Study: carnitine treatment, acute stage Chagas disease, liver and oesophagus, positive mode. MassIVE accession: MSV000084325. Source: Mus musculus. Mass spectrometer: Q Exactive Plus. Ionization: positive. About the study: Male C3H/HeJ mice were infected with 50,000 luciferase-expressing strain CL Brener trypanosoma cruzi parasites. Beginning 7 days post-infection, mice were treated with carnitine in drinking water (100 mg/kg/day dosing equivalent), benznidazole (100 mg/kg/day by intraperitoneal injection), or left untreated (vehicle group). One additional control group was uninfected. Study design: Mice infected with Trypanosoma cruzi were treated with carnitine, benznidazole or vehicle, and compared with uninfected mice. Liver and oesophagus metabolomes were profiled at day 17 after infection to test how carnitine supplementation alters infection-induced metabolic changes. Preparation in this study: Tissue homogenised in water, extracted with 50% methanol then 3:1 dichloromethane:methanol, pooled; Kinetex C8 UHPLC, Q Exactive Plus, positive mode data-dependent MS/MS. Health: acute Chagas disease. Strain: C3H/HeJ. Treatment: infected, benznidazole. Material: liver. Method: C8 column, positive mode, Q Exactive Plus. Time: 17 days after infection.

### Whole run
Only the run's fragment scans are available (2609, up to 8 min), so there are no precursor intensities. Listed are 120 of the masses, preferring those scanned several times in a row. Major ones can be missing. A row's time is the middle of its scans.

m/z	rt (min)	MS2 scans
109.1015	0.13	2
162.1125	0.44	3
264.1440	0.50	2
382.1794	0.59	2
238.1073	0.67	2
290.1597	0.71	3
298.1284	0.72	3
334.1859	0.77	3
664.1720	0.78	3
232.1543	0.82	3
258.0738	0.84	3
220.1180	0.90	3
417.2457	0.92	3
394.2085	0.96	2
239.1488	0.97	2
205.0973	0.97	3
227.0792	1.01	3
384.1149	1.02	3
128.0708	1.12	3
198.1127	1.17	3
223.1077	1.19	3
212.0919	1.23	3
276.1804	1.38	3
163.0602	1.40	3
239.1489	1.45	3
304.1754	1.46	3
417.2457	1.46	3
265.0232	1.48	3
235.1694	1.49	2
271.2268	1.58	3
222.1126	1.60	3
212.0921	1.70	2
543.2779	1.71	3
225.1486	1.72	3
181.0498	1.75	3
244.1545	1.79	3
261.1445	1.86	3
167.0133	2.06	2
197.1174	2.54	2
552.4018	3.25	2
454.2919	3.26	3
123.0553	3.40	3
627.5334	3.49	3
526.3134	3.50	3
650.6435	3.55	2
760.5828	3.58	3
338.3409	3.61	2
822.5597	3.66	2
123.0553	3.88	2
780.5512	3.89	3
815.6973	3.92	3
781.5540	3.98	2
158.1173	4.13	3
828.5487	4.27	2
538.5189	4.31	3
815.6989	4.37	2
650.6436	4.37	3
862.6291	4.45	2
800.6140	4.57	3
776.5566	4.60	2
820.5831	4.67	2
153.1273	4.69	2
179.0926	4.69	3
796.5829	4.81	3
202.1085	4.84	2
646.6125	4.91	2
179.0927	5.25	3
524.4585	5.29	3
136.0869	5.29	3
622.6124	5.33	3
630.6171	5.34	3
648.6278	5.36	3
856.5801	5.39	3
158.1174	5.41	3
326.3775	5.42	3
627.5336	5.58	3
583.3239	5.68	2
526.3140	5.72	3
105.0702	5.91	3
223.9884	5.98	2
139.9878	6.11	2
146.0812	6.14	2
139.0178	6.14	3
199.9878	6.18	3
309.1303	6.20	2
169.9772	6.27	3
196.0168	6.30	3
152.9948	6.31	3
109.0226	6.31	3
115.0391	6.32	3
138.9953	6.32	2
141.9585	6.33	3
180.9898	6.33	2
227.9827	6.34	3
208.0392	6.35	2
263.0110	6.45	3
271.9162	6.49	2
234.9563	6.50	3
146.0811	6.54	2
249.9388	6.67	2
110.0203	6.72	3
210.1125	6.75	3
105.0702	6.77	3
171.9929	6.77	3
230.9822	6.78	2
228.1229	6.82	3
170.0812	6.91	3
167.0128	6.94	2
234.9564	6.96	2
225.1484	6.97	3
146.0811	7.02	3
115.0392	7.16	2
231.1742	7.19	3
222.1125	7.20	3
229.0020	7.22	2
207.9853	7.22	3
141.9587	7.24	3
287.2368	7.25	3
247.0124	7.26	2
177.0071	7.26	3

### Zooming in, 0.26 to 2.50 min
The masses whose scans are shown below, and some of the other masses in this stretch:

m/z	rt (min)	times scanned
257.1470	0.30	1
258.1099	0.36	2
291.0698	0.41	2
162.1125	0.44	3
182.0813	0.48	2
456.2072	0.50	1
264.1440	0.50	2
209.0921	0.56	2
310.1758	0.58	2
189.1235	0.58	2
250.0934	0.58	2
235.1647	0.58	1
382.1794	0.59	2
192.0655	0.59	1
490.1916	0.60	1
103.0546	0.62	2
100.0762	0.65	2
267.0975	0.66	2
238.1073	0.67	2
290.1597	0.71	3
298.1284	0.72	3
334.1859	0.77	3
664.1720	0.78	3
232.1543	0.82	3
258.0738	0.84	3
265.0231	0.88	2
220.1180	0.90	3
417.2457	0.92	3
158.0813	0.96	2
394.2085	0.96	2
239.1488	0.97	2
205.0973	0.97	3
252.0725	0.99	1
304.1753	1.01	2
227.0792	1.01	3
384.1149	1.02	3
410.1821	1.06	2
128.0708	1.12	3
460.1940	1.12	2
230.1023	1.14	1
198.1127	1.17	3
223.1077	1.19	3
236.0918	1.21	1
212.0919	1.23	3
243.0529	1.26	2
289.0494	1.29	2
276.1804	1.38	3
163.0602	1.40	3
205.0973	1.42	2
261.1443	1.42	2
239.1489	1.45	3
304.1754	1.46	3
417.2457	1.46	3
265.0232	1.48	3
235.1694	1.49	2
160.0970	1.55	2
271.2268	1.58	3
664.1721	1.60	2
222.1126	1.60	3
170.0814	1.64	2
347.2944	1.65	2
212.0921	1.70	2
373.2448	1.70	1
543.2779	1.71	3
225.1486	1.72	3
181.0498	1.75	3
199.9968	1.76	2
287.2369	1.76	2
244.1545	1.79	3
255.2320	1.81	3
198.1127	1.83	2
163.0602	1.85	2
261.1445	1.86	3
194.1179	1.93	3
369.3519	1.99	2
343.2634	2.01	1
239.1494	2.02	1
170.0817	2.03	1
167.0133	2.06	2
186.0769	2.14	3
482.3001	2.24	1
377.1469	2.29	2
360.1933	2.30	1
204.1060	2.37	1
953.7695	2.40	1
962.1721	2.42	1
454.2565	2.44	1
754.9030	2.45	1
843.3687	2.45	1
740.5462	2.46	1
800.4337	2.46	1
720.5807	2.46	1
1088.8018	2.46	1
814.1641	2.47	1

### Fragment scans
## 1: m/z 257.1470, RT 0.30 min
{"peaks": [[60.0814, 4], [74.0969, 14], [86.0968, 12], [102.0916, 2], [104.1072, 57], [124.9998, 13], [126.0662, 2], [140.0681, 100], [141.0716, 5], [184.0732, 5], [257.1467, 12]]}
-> The ion is C10H22N2NaO4+. Estimated probability 0.93. Class: Carboxylic acids and derivatives.
Assigned peaks:
60.0814 C3H10N+
74.0969 C4H12N+
86.0968 C5H12N+
104.1072 C5H14NO+
140.0681 C5H11NNaO2+
257.1467 C10H22N2NaO4+ (precursor)

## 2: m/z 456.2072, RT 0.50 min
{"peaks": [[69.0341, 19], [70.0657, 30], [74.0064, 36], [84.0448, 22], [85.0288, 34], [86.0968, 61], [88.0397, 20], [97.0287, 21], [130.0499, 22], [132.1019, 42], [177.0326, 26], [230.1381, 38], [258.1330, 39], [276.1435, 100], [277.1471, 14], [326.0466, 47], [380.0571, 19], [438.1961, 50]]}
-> C18H34NO12+; most likely C18H33NO12 as [M+H]+. No structure assigned. Estimated probability 0.90.
Possible structures for C18H33NO12 [M+H]+ (probability):
CC(C)CC(NCC1(O)OC(CO)C(OC2OC(CO)C(O)C(O)C2O)C1O)C(=O)O, p=0.10
CC(C)CC(NCC1(O)OCC(O)C(OC2OC(CO)C(O)C(O)C2O)C1O)C(=O)O, p=0.08
other, p=0.82
Assigned peaks:
69.0341 C4H5O+
70.0657 C4H8N+
84.0448 C4H6NO+
85.0288 C4H5O2+
86.0968 C5H12N+
88.0397 C3H6NO2+
97.0287 C5H5O2+
130.0499 C5H8NO3+
132.1019 C6H14NO2+
230.1381 C11H20NO4+
258.1330 C12H20NO5+
276.1435 C12H22NO6+
438.1961 C18H32NO11+ (H2O lost)

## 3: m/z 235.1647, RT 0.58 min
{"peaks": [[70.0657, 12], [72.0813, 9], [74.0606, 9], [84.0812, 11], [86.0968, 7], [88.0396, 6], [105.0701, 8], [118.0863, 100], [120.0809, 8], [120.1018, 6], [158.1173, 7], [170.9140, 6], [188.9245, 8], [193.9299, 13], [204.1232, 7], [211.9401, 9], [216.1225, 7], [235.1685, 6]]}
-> The ion is C10H23N2O4+. This ion alone may not settle the call. Estimated probability 0.93.
Assigned peaks:
70.0657 C4H8N+
72.0813 C4H10N+
74.0606 C3H8NO+
84.0812 C5H10N+
86.0968 C5H12N+
88.0396 C3H6NO2+
105.0701 C8H9+
118.0863 C5H12NO2+
120.0809 C8H10N+
120.1018 C5H14NO2+
158.1173 C8H16NO2+ (C2H7NO2 lost)
204.1232 C9H18NO4+ (CH5N lost)
235.1685 C10H23N2O4+ (precursor)

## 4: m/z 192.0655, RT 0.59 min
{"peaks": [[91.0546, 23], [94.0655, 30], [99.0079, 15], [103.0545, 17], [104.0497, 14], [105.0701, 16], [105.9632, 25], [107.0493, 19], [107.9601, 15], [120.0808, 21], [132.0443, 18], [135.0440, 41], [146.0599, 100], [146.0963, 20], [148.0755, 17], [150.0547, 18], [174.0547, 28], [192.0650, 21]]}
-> The ion is C10H10NO3+. Estimated probability 1.00.
Assigned peaks:
91.0546 C7H7+
94.0655 C6H8N+ (C4H2O3 lost)
99.0079 C4H3O3+ (C6H7N lost)
103.0545 C8H7+ (C2H3NO3 lost)
104.0497 C7H6N+ (C3H4O3 lost)
105.0701 C8H9+ (C2HNO3 lost)
107.0493 C7H7O+ (C3H3NO2 lost)
120.0808 C8H10N+ (C2O3 lost)
132.0443 C8H6NO+ (C2H4O2 lost)
135.0440 C8H7O2+ (C2H3NO lost)
146.0599 C9H8NO+ (CH2O2 lost)
148.0755 C9H10NO+ (CO2 lost)
150.0547 C8H8NO2+ (C2H2O lost)
174.0547 C10H8NO2+ (H2O lost)
192.0650 C10H10NO3+ (precursor)

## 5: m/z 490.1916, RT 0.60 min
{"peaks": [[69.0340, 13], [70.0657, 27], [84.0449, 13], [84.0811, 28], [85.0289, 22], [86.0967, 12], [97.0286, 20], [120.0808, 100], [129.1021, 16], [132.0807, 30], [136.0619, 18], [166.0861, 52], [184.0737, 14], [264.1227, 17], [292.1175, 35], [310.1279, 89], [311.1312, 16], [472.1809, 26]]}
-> C21H32NO12+; most likely C21H31NO12 as [M+H]+. No structure assigned. Estimated probability 0.90.
Possible structures for C21H31NO12 [M+H]+ (probability):
O=C(O)C(Cc1ccccc1)NCC1(O)OCC(O)C(OC2OC(CO)C(O)C(O)C2O)C1O, p=0.24
O=C(O)C(Cc1ccccc1)NCC1(O)OC(CO)C(OC2OC(CO)C(O)C(O)C2O)C1O (in silico), p=0.06
other, p=0.70
Assigned peaks:
69.0340 C4H5O+
70.0657 C4H8N+
84.0449 C4H6NO+
84.0811 C5H10N+
85.0289 C4H5O2+
86.0967 C5H12N+
97.0286 C5H5O2+
120.0808 C8H10N+
132.0807 C9H10N+
166.0861 C9H12NO2+
264.1227 C14H18NO4+
292.1175 C15H18NO5+
310.1279 C15H20NO6+
472.1809 C21H30NO11+ (H2O lost)

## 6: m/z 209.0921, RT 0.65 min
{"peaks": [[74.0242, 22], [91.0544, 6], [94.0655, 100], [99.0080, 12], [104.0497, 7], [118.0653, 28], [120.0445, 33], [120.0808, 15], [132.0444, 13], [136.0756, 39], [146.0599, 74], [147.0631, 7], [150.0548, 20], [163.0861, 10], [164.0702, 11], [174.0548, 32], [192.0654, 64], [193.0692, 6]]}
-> Putatively Kynurenine (C10H12N2O3, [M+H]+): Nc1ccccc1C(=O)CC(N)C(=O)O. (Organic oxygen compounds > Organooxygen compounds).
Assigned peaks:
74.0242 C2H4NO2+
94.0655 C6H8N+
99.0080 C4H3O3+
104.0497 C7H6N+
118.0653 C8H8N+ (C2H5NO3 lost)
120.0445 C7H6NO+ (C3H7NO2 lost)
132.0444 C8H6NO+ (C2H7NO2 lost)
136.0756 C8H10NO+ (C2H3NO2 lost)
146.0599 C9H8NO+ (CH5NO2 lost)
150.0548 C8H8NO2+ (C2H5NO lost)
163.0861 C9H11N2O+ (CH2O2 lost)
164.0702 C9H10NO2+ (CH3NO lost)
174.0548 C10H8NO2+ (H2O + NH3 lost)
192.0654 C10H10NO3+ (NH3 lost)

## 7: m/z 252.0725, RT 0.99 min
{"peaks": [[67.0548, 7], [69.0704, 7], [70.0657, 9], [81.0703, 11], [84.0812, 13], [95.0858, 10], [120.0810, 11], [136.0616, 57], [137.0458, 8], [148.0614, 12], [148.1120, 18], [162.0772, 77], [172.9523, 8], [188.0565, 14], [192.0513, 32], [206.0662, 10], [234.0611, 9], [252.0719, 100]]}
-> The ion is C9H10N5O4+. Estimated probability 0.99. Class: Carboxylic acids and derivatives.
Assigned peaks:
67.0548 C5H7+
81.0703 C6H9+
137.0458 C5H5N4O+
162.0772 C7H8N5+ (C2H2O4 lost)
188.0565 C8H6N5O+ (CH2O2 + H2O lost)
192.0513 C7H6N5O2+ (C2H4O2 lost)
252.0719 C9H10N5O4+ (precursor)

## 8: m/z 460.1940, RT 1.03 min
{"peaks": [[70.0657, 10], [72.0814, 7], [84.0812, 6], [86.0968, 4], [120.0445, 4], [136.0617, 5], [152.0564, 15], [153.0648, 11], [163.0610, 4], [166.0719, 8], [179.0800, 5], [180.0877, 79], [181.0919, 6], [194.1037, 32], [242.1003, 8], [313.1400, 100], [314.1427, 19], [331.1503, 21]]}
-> C20H25N7O6, seen as [M+H]+; assigned to 5-methyltetrahydrofolic acid, CN1c2c(nc(N)[nH]c2=O)NCC1CNc1ccc(C(=O)NC(CCC(=O)O)C(=O)O)cc1. Estimated probability 0.94. Class: Pteridines and derivatives.
Possible structures for C20H25N7O6 [M+H]+ (probability):
5-methyltetrahydrofolic acid, CN1c2c(nc(N)[nH]c2=O)NCC1CNc1ccc(C(=O)NC(CCC(=O)O)C(=O)O)cc1, p=0.94
other, p=0.06
Assigned peaks:
70.0657 C4H8N+
72.0814 C4H10N+
84.0812 C5H10N+
120.0445 C7H6NO+
153.0648 C5H7N5O+•
242.1003 C7H12N7O3+
331.1503 C15H19N6O3+

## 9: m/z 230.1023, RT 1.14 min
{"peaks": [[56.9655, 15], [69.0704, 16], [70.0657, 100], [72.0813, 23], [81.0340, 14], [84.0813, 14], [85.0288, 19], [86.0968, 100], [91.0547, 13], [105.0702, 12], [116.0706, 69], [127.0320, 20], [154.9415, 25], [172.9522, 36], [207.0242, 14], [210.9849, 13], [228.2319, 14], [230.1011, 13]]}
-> The ion is C10H16NO5+. This ion alone may not settle the call. Estimated probability 0.94.
Assigned peaks:
69.0704 C5H9+
70.0657 C4H8N+
72.0813 C4H10N+
81.0340 C5H5O+
84.0813 C5H10N+
85.0288 C4H5O2+
86.0968 C5H12N+
91.0547 C7H7+
105.0702 C8H9+
116.0706 C5H10NO2+
230.1011 C10H16NO5+ (precursor)

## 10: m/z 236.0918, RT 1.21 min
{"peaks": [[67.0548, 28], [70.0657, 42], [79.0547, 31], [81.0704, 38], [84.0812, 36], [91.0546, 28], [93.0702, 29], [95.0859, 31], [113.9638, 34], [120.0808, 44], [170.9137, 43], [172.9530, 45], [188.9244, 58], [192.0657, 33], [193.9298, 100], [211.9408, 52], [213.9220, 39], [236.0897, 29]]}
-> Tentative composition C12H14NO4+. This ion alone may not settle the call. Estimated probability 0.85.
Assigned peaks:
67.0548 C5H7+
70.0657 C4H8N+
79.0547 C6H7+
81.0704 C6H9+
84.0812 C5H10N+
91.0546 C7H7+
93.0702 C7H9+
95.0859 C7H11+
120.0808 C8H10N+
192.0657 C10H10NO3+ (C2H4O lost)
236.0897 C12H14NO4+ (precursor)

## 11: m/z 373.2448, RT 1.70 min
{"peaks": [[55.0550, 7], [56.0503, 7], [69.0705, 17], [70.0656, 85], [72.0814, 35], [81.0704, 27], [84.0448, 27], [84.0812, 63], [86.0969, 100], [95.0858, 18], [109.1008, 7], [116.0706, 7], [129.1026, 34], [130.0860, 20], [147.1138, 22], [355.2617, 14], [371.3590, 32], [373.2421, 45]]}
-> C17H33N4O5+; most likely C17H32N4O5 as [M+H]+. No structure assigned. Estimated probability 0.87. Class: Polypeptides.
Assigned peaks:
55.0550 C4H7+
56.0503 C3H6N+
69.0705 C5H9+
70.0656 C4H8N+
72.0814 C4H10N+
81.0704 C6H9+
84.0448 C4H6NO+
84.0812 C5H10N+
86.0969 C5H12N+
95.0858 C7H11+
109.1008 C8H13+
116.0706 C5H10NO2+
129.1026 C6H13N2O+
130.0860 C6H12NO2+
147.1138 C6H15N2O2+
373.2421 C17H33N4O5+ (precursor)

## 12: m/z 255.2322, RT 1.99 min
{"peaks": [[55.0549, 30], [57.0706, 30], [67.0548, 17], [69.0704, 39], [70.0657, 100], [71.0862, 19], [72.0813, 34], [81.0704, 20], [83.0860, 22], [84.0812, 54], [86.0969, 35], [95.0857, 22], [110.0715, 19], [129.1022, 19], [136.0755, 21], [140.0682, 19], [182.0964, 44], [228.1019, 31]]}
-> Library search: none. No formula scored well. Fragments with one fitting formula: 95.0857 C7H11+, 83.0860 C6H11+, 81.0704 C6H9+, 71.0862 C5H11+, 69.0704 C5H9+, 67.0548 C5H7+, 57.0706 C4H9+, 55.0549 C4H7+.

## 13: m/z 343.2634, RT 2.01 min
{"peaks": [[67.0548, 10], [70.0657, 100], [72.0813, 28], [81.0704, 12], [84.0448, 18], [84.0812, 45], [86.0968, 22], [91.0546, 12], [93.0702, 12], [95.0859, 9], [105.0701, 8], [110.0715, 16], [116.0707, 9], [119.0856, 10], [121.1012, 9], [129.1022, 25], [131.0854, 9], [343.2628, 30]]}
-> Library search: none. No formula scored well. Fragments with one fitting formula: 131.0854 C10H11+, 121.1012 C9H13+, 119.0856 C9H11+, 116.0707 C5H10NO2+, 110.0715 C5H8N3+, 105.0701 C8H9+, 95.0859 C7H11+, 93.0702 C7H9+, 91.0546 C7H7+, 86.0968 C5H12N+, 84.0812 C5H10N+, 84.0448 C4H6NO+, 81.0704 C6H9+, 72.0813 C4H10N+, 70.0657 C4H8N+, 67.0548 C5H7+. Commonly read as 110.0715 (histidine immonium), 86.0968 (leucine or isoleucine immonium), 84.0812 (lysine or pipecolate immonium), though other structures fit.

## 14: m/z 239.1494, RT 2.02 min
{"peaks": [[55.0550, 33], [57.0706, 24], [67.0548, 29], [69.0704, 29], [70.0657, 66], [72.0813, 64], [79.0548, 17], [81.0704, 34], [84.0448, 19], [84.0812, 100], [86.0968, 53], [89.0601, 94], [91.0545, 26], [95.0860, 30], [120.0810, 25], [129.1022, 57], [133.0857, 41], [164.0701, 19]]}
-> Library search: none. No formula scored well. Fragments with one fitting formula: 120.0810 C8H10N+, 89.0601 C4H9O2+, 86.0968 C5H12N+, 84.0812 C5H10N+, 84.0448 C4H6NO+, 72.0813 C4H10N+, 70.0657 C4H8N+, 57.0706 C4H9+. Commonly read as 120.0810 (phenylalanine immonium), 89.0601 (polyethylene glycol unit), 86.0968 (leucine or isoleucine immonium), though other structures fit.

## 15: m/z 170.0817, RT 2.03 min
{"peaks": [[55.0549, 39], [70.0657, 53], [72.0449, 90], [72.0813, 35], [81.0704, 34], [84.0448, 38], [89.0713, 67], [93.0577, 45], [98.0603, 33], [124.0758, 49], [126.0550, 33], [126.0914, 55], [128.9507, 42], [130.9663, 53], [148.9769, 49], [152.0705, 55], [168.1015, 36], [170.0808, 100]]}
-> Tentative composition C8H12NO3+. Estimated probability 0.80.
Assigned peaks:
55.0549 C4H7+
70.0657 C4H8N+
72.0449 C3H6NO+ (C5H6O2 lost)
72.0813 C4H10N+ (C4H2O3 lost)
81.0704 C6H9+ (C2H3NO3 lost)
84.0448 C4H6NO+ (C4H6O2 lost)
93.0577 C6H7N+•
98.0603 C5H8NO+ (C3H4O2 lost)
124.0758 C7H10NO+ (CH2O2 lost)
126.0550 C6H8NO2+ (C2H4O lost)
126.0914 C7H12NO+ (CO2 lost)
152.0705 C8H10NO2+ (H2O lost)
170.0808 C8H12NO3+ (precursor)

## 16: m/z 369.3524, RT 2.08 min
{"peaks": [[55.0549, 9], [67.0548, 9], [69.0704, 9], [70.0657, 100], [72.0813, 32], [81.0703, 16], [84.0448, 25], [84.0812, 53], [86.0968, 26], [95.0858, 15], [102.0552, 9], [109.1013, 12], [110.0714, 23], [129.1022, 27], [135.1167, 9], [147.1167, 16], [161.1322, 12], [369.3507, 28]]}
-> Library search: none. No formula scored well. Fragments with one fitting formula: 161.1322 C12H17+, 147.1167 C11H15+, 135.1167 C10H15+, 110.0714 C5H8N3+, 109.1013 C8H13+, 102.0552 C4H8NO2+, 95.0858 C7H11+, 86.0968 C5H12N+, 84.0812 C5H10N+, 84.0448 C4H6NO+, 81.0703 C6H9+, 72.0813 C4H10N+, 70.0657 C4H8N+, 69.0704 C5H9+, 67.0548 C5H7+, 55.0549 C4H7+. Commonly read as 110.0714 (histidine immonium), 86.0968 (leucine or isoleucine immonium), 84.0812 (lysine or pipecolate immonium), though other structures fit.

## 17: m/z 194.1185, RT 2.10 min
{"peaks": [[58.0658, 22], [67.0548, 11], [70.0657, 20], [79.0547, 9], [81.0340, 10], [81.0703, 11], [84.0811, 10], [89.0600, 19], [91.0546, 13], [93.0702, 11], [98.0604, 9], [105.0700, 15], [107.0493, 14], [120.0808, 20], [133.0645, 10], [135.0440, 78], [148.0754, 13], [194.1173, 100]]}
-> The ion is C11H16NO2+. A better scan would help confirm this. Estimated probability 0.93.
Assigned peaks:
58.0658 C3H8N+
67.0548 C5H7+
70.0657 C4H8N+
79.0547 C6H7+
81.0340 C5H5O+
81.0703 C6H9+
84.0811 C5H10N+
91.0546 C7H7+
93.0702 C7H9+
98.0604 C5H8NO+ (C6H8O lost)
105.0700 C8H9+ (C3H7NO2 lost)
107.0493 C7H7O+ (C4H9NO lost)
120.0808 C8H10N+ (C3H6O2 lost)
133.0645 C9H9O+ (C2H7NO lost)
135.0440 C8H7O2+ (C3H9N lost)
148.0754 C9H10NO+ (C2H6O lost)
194.1173 C11H16NO2+ (precursor)

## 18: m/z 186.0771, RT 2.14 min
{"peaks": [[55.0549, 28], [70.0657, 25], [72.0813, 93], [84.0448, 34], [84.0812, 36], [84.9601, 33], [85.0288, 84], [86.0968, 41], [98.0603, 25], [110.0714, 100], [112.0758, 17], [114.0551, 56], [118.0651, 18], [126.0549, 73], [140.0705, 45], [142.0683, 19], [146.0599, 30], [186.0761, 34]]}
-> The ion is C8H12NO4+. Estimated probability 0.92.
Assigned peaks:
55.0549 C4H7+
70.0657 C4H8N+
72.0813 C4H10N+
84.0448 C4H6NO+
84.0812 C5H10N+
85.0288 C4H5O2+
86.0968 C5H12N+ (C3O4 lost)
98.0603 C5H8NO+ (C3H4O3 lost)
114.0551 C5H8NO2+ (C3H4O2 lost)
126.0549 C6H8NO2+ (C2H4O2 lost)
140.0705 C7H10NO2+ (CH2O2 lost)
186.0761 C8H12NO4+ (precursor)

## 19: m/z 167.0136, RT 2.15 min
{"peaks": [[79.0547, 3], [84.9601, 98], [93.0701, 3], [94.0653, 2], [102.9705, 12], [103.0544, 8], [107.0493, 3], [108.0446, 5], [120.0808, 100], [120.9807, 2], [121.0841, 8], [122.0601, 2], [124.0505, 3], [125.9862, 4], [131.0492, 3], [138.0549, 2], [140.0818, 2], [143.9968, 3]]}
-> Probably not a sample metabolite as such: calcium adduct ion, CaC5H7N2O2+. A better scan would help confirm this. Estimated probability 0.59.

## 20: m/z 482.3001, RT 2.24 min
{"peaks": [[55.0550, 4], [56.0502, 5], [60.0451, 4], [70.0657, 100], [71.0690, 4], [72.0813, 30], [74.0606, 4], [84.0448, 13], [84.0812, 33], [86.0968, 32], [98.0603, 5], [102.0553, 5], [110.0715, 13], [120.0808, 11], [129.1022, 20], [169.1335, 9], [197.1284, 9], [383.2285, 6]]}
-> C23H40N5O6+; most likely C23H39N5O6 as [M+H]+. No structure assigned. Estimated probability 0.90. Class: Polypeptides.
Possible structures for C23H39N5O6 [M+H]+ (probability):
CC(NC(=O)C(NC(=O)C1CCCN1C(=O)C1CCCN1C(=O)C(N)C(C)C)C(C)C)C(=O)O (in silico), p=0.17
other, p=0.83
Assigned peaks:
56.0502 C3H6N+
60.0451 C2H6NO+
70.0657 C4H8N+
72.0813 C4H10N+
84.0448 C4H6NO+
84.0812 C5H10N+
86.0968 C5H12N+
98.0603 C5H8NO+
102.0553 C4H8NO2+
110.0715 C5H8N3+
120.0808 C8H10N+
129.1022 C6H13N2O+
169.1335 C9H17N2O+
197.1284 C10H17N2O2+
383.2285 C18H31N4O5+ (C5H9NO lost)

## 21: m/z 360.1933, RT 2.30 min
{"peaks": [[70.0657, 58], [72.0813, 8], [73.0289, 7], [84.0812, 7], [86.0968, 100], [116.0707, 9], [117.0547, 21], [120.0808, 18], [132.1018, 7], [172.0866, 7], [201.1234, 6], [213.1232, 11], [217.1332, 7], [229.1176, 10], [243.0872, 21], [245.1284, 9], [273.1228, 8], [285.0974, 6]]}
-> [M+H]+ of C19H25N3O4; a weak lead is Phe-Pro-Pro, NC(Cc1ccccc1)C(=O)N1CCCC1C(=O)N1CCCC1C(=O)O or something close to it. A better scan would help confirm this. Estimated probability 0.60.
Assigned peaks:
70.0657 C4H8N+
72.0813 C4H10N+
73.0289 C3H5O2+
84.0812 C5H10N+
86.0968 C5H12N+
116.0707 C5H10NO2+
117.0547 C5H9O3+
120.0808 C8H10N+
132.1018 C6H14NO2+
172.0866 C10H10N3+
201.1234 C9H17N2O3+
213.1232 C10H17N2O3+
217.1332 C13H17N2O+
229.1176 C10H17N2O4+
245.1284 C14H17N2O2+
273.1228 C15H17N2O3+ (C4H9NO lost)

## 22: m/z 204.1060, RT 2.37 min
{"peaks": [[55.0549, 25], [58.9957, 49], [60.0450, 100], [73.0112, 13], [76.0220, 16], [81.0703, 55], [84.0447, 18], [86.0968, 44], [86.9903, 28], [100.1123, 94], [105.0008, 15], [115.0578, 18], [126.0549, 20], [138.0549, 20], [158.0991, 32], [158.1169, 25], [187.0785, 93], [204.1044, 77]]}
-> C9H18NO2S+; most likely C9H17NO2S as [M+H]+. No structure assigned. Estimated probability 0.97. Class: Carboxylic acids and derivatives.
Possible structures for C9H17NO2S [M+H]+ (probability):
2-pentyl-1,3-thiazolidine-4-carboxylic acid, CCCCCC1NC(C(=O)O)CS1, p=0.37
2-pentan-2-yl-1,3-thiazolidine-4-carboxylic acid, CCCC(C)C1NC(C(=O)O)CS1, p=0.06
CC(C)CCC1NC(C(=O)O)CS1 (in silico), p=0.03
other, p=0.54
Assigned peaks:
55.0549 C4H7+
58.9957 C2H3S+
60.0450 C2H6NO+
73.0112 C3H5S+
76.0220 C2H6NS+
81.0703 C6H9+
84.0447 C4H6NO+
86.0968 C5H12N+
86.9903 C3H3OS+
100.1123 C6H14N+
105.0008 C3H5O2S+ (C6H13N lost)
115.0578 C6H11S+ (C3H7NO2 lost)
126.0549 C6H8NO2+
158.1169 C8H16NO2+ (CH2S lost)
187.0785 C9H15O2S+ (NH3 lost)
204.1044 C9H18NO2S+ (precursor)

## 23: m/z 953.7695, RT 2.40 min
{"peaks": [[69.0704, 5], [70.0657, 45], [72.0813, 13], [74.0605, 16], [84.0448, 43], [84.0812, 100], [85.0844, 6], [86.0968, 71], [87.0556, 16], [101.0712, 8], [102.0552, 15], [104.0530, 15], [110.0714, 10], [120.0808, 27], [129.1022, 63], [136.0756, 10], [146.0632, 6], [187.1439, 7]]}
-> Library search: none. No formula scored well. Fragments with one fitting formula: 120.0808 C8H10N+, 110.0714 C5H8N3+, 102.0552 C4H8NO2+, 101.0712 C4H9N2O+, 87.0556 C3H7N2O+, 86.0968 C5H12N+, 84.0812 C5H10N+, 84.0448 C4H6NO+, 74.0605 C3H8NO+, 72.0813 C4H10N+, 70.0657 C4H8N+, 69.0704 C5H9+. Commonly read as 120.0808 (phenylalanine immonium), 86.0968 (leucine or isoleucine immonium), 84.0812 (lysine or pipecolate immonium), though other structures fit.

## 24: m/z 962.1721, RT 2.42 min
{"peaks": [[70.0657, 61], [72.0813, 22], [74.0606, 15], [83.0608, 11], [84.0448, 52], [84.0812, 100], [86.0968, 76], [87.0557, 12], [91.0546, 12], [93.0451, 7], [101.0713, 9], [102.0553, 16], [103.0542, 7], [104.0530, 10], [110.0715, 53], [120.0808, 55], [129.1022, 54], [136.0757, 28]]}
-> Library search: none. No formula scored well. Fragments with one fitting formula: 120.0808 C8H10N+, 110.0715 C5H8N3+, 103.0542 C8H7+, 102.0553 C4H8NO2+, 101.0713 C4H9N2O+, 93.0451 C5H5N2+, 91.0546 C7H7+, 87.0557 C3H7N2O+, 86.0968 C5H12N+, 84.0812 C5H10N+, 84.0448 C4H6NO+, 83.0608 C4H7N2+, 74.0606 C3H8NO+, 72.0813 C4H10N+, 70.0657 C4H8N+. Commonly read as 120.0808 (phenylalanine immonium), 110.0715 (histidine immonium), 86.0968 (leucine or isoleucine immonium), though other structures fit.

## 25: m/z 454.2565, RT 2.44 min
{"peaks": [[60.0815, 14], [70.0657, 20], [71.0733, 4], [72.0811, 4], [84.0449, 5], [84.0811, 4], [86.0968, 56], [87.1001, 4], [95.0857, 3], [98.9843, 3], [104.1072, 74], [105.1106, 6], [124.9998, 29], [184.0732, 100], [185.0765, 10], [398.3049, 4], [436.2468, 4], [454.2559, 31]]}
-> C20H41NO8P+; most likely C20H40NO8P as [M+H]+. No structure assigned. Estimated probability 0.92. Class: Glycerophospholipids.
Assigned peaks:
60.0815 C3H10N+
70.0657 C4H8N+
72.0811 C4H10N+
84.0449 C4H6NO+
86.0968 C5H12N+
104.1072 C5H14NO+
124.9998 C2H6O4P+
184.0732 C5H15NO4P+
436.2468 C20H39NO7P+ (H2O lost)
454.2559 C20H41NO8P+ (precursor)

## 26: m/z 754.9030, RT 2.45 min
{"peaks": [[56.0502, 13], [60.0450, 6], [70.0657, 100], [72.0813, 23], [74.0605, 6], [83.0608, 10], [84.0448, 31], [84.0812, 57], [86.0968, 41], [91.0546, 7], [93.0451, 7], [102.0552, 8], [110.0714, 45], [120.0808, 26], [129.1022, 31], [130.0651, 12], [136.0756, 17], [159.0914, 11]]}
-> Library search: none. No formula scored well. Fragments with one fitting formula: 159.0914 C10H11N2+, 130.0651 C9H8N+, 120.0808 C8H10N+, 110.0714 C5H8N3+, 102.0552 C4H8NO2+, 93.0451 C5H5N2+, 91.0546 C7H7+, 86.0968 C5H12N+, 84.0812 C5H10N+, 84.0448 C4H6NO+, 83.0608 C4H7N2+, 74.0605 C3H8NO+, 72.0813 C4H10N+, 70.0657 C4H8N+, 60.0450 C2H6NO+, 56.0502 C3H6N+. Commonly read as 120.0808 (phenylalanine immonium), 110.0714 (histidine immonium), 86.0968 (leucine or isoleucine immonium), though other structures fit.

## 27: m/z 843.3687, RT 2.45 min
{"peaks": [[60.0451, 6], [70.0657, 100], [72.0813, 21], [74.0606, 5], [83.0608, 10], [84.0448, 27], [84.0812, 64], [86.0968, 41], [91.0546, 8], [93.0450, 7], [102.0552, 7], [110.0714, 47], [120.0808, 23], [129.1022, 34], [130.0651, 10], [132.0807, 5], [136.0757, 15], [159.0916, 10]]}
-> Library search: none. No formula scored well. Fragments with one fitting formula: 159.0916 C10H11N2+, 132.0807 C9H10N+, 130.0651 C9H8N+, 120.0808 C8H10N+, 110.0714 C5H8N3+, 102.0552 C4H8NO2+, 93.0450 C5H5N2+, 91.0546 C7H7+, 86.0968 C5H12N+, 84.0812 C5H10N+, 84.0448 C4H6NO+, 83.0608 C4H7N2+, 74.0606 C3H8NO+, 72.0813 C4H10N+, 70.0657 C4H8N+, 60.0451 C2H6NO+. Commonly read as 120.0808 (phenylalanine immonium), 110.0714 (histidine immonium), 86.0968 (leucine or isoleucine immonium), though other structures fit.

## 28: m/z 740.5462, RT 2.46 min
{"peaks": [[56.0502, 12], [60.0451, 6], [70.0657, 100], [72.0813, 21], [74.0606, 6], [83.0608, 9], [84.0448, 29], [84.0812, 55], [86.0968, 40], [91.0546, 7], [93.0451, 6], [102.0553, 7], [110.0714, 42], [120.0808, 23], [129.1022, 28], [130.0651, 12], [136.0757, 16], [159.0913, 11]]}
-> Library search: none. No formula scored well. Fragments with one fitting formula: 159.0913 C10H11N2+, 130.0651 C9H8N+, 120.0808 C8H10N+, 110.0714 C5H8N3+, 102.0553 C4H8NO2+, 93.0451 C5H5N2+, 91.0546 C7H7+, 86.0968 C5H12N+, 84.0812 C5H10N+, 84.0448 C4H6NO+, 83.0608 C4H7N2+, 74.0606 C3H8NO+, 72.0813 C4H10N+, 70.0657 C4H8N+, 60.0451 C2H6NO+, 56.0502 C3H6N+. Commonly read as 120.0808 (phenylalanine immonium), 110.0714 (histidine immonium), 86.0968 (leucine or isoleucine immonium), though other structures fit.

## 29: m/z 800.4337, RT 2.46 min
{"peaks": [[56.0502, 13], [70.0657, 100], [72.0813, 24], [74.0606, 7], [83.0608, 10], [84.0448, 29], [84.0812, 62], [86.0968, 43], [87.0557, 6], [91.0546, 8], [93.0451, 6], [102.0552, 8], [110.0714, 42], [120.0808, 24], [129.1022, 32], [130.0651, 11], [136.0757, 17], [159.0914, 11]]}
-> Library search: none. No formula scored well. Fragments with one fitting formula: 159.0914 C10H11N2+, 130.0651 C9H8N+, 120.0808 C8H10N+, 110.0714 C5H8N3+, 102.0552 C4H8NO2+, 93.0451 C5H5N2+, 91.0546 C7H7+, 87.0557 C3H7N2O+, 86.0968 C5H12N+, 84.0812 C5H10N+, 84.0448 C4H6NO+, 83.0608 C4H7N2+, 74.0606 C3H8NO+, 72.0813 C4H10N+, 70.0657 C4H8N+, 56.0502 C3H6N+. Commonly read as 120.0808 (phenylalanine immonium), 110.0714 (histidine immonium), 86.0968 (leucine or isoleucine immonium), though other structures fit.

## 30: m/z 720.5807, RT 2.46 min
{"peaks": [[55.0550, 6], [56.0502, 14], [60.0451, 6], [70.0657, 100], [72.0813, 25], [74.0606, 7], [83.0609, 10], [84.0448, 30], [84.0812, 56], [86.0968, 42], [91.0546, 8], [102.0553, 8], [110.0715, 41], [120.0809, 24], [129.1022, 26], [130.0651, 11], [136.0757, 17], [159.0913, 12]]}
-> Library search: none. No formula scored well. Fragments with one fitting formula: 159.0913 C10H11N2+, 130.0651 C9H8N+, 120.0809 C8H10N+, 110.0715 C5H8N3+, 102.0553 C4H8NO2+, 91.0546 C7H7+, 86.0968 C5H12N+, 84.0812 C5H10N+, 84.0448 C4H6NO+, 83.0609 C4H7N2+, 74.0606 C3H8NO+, 72.0813 C4H10N+, 70.0657 C4H8N+, 60.0451 C2H6NO+, 56.0502 C3H6N+, 55.0550 C4H7+. Commonly read as 120.0809 (phenylalanine immonium), 110.0715 (histidine immonium), 86.0968 (leucine or isoleucine immonium), though other structures fit.

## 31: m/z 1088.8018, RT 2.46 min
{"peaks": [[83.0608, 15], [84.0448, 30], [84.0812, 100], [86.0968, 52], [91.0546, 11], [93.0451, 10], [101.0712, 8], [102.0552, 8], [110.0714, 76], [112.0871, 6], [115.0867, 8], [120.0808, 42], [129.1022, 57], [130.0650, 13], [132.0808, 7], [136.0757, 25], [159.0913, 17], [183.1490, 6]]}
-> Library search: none. No formula scored well. Fragments with one fitting formula: 159.0913 C10H11N2+, 132.0808 C9H10N+, 130.0650 C9H8N+, 120.0808 C8H10N+, 115.0867 C5H11N2O+, 112.0871 C5H10N3+, 110.0714 C5H8N3+, 102.0552 C4H8NO2+, 101.0712 C4H9N2O+, 93.0451 C5H5N2+, 91.0546 C7H7+, 86.0968 C5H12N+, 84.0812 C5H10N+, 84.0448 C4H6NO+, 83.0608 C4H7N2+. Commonly read as 159.0913 (tryptophan immonium), 120.0808 (phenylalanine immonium), 110.0714 (histidine immonium), though other structures fit.

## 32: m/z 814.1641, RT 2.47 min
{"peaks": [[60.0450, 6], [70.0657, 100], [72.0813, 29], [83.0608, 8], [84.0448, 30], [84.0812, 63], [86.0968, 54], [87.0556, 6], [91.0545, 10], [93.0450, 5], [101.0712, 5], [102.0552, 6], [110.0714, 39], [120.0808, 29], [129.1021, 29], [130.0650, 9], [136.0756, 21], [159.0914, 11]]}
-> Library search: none. No formula scored well. Fragments with one fitting formula: 159.0914 C10H11N2+, 130.0650 C9H8N+, 120.0808 C8H10N+, 110.0714 C5H8N3+, 102.0552 C4H8NO2+, 101.0712 C4H9N2O+, 93.0450 C5H5N2+, 91.0545 C7H7+, 87.0556 C3H7N2O+, 86.0968 C5H12N+, 84.0812 C5H10N+, 84.0448 C4H6NO+, 83.0608 C4H7N2+, 72.0813 C4H10N+, 70.0657 C4H8N+, 60.0450 C2H6NO+. Commonly read as 120.0808 (phenylalanine immonium), 110.0714 (histidine immonium), 86.0968 (leucine or isoleucine immonium), though other structures fit.

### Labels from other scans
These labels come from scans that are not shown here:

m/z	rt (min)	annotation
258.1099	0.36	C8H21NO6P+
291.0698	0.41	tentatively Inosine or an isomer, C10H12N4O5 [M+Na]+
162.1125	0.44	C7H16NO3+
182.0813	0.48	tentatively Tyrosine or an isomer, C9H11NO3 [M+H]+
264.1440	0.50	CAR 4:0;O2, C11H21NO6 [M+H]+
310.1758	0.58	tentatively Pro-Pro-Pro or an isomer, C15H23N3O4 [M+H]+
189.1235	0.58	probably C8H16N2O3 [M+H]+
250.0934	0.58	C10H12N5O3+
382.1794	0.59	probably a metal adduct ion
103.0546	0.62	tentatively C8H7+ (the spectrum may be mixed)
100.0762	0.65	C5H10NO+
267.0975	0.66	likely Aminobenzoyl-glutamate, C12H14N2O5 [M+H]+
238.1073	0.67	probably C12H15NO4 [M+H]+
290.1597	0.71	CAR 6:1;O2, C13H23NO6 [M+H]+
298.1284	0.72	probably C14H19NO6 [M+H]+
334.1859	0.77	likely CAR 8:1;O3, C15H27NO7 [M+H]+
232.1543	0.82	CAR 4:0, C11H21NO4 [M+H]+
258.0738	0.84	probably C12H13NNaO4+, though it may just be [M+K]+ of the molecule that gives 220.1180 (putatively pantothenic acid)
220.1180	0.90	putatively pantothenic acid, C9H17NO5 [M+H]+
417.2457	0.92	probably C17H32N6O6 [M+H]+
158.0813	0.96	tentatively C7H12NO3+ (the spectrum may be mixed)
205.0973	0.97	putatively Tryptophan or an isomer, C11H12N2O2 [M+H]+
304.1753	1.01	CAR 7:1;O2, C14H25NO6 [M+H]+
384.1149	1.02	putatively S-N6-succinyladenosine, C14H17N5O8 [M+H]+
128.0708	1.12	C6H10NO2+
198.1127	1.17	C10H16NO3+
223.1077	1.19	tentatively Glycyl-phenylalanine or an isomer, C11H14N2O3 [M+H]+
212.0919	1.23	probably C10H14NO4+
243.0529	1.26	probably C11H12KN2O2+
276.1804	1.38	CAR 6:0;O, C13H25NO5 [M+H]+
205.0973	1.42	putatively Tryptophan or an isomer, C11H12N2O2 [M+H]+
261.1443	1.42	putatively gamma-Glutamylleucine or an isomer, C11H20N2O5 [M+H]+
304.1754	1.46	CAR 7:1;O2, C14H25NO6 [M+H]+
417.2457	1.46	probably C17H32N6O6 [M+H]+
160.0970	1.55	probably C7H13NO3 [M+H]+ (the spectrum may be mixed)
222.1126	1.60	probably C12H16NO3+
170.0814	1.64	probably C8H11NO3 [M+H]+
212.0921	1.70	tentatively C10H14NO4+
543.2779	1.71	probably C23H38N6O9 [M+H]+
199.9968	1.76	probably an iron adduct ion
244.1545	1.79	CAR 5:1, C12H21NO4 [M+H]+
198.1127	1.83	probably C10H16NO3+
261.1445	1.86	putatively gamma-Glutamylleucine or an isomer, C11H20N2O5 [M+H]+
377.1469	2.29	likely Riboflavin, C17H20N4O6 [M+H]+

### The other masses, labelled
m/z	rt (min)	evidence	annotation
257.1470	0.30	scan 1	C10H22N2NaO4+
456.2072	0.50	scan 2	probably C18H33NO12 [M+H]+
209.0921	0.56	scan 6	putatively Kynurenine, C10H12N2O3 [M+H]+
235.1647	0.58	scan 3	probably C10H23N2O4+
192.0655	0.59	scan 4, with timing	probably [M+H-NH3]+ of the molecule that gives 209.0921 (putatively Kynurenine)
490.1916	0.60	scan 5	probably C21H31NO12 [M+H]+
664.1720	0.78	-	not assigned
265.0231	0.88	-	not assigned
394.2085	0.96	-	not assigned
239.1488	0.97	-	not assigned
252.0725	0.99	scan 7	C9H10N5O4+
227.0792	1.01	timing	probably [M+Na]+ of the molecule that gives 205.0973 (putatively Tryptophan or an isomer)
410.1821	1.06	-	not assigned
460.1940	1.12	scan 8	5-methyltetrahydrofolic acid, C20H25N7O6 [M+H]+
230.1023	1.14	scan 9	probably C10H16NO5+
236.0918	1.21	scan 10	tentatively C12H14NO4+
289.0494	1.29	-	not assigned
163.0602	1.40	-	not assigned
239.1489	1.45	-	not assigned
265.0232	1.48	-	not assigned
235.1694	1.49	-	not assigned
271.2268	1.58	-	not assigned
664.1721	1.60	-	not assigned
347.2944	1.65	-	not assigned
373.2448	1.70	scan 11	probably C17H32N4O5 [M+H]+
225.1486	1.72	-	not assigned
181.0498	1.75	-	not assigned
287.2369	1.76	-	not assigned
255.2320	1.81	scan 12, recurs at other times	not assigned (perhaps background, or a peak's tail)
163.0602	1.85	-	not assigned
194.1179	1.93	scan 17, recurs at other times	probably C11H16NO2+ (perhaps background, or a peak's tail)
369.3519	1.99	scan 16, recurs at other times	not assigned (perhaps background, or a peak's tail)
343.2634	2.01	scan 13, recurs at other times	not assigned (perhaps background, or a peak's tail)
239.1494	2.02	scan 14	not assigned
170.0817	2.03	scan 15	tentatively C8H12NO3+
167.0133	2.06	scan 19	probably a calcium adduct ion
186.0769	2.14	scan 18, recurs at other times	C8H12NO4+ (perhaps background, or a peak's tail)
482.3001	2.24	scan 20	probably C23H39N5O6 [M+H]+
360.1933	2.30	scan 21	tentatively Phe-Pro-Pro or an isomer, C19H25N3O4 [M+H]+
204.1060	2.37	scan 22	probably C9H17NO2S [M+H]+
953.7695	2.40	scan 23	not assigned
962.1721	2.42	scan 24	not assigned
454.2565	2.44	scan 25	probably C20H40NO8P [M+H]+
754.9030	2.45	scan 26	not assigned
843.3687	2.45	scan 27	not assigned
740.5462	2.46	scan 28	not assigned
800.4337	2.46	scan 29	not assigned
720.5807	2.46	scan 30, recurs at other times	not assigned (perhaps background, or a peak's tail)
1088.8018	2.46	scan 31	not assigned
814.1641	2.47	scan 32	not assigned

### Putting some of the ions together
- At 0.56 min, 2 masses probably come from one molecule, putatively Kynurenine (C10H12N2O3): 209.0921 [M+H]+ and 192.0655 [M+H-NH3]+.
- At 0.97 min, 2 masses probably come from one molecule, putatively Tryptophan or an isomer (C11H12N2O2): 205.0973 [M+H]+ and 227.0792 [M+Na]+.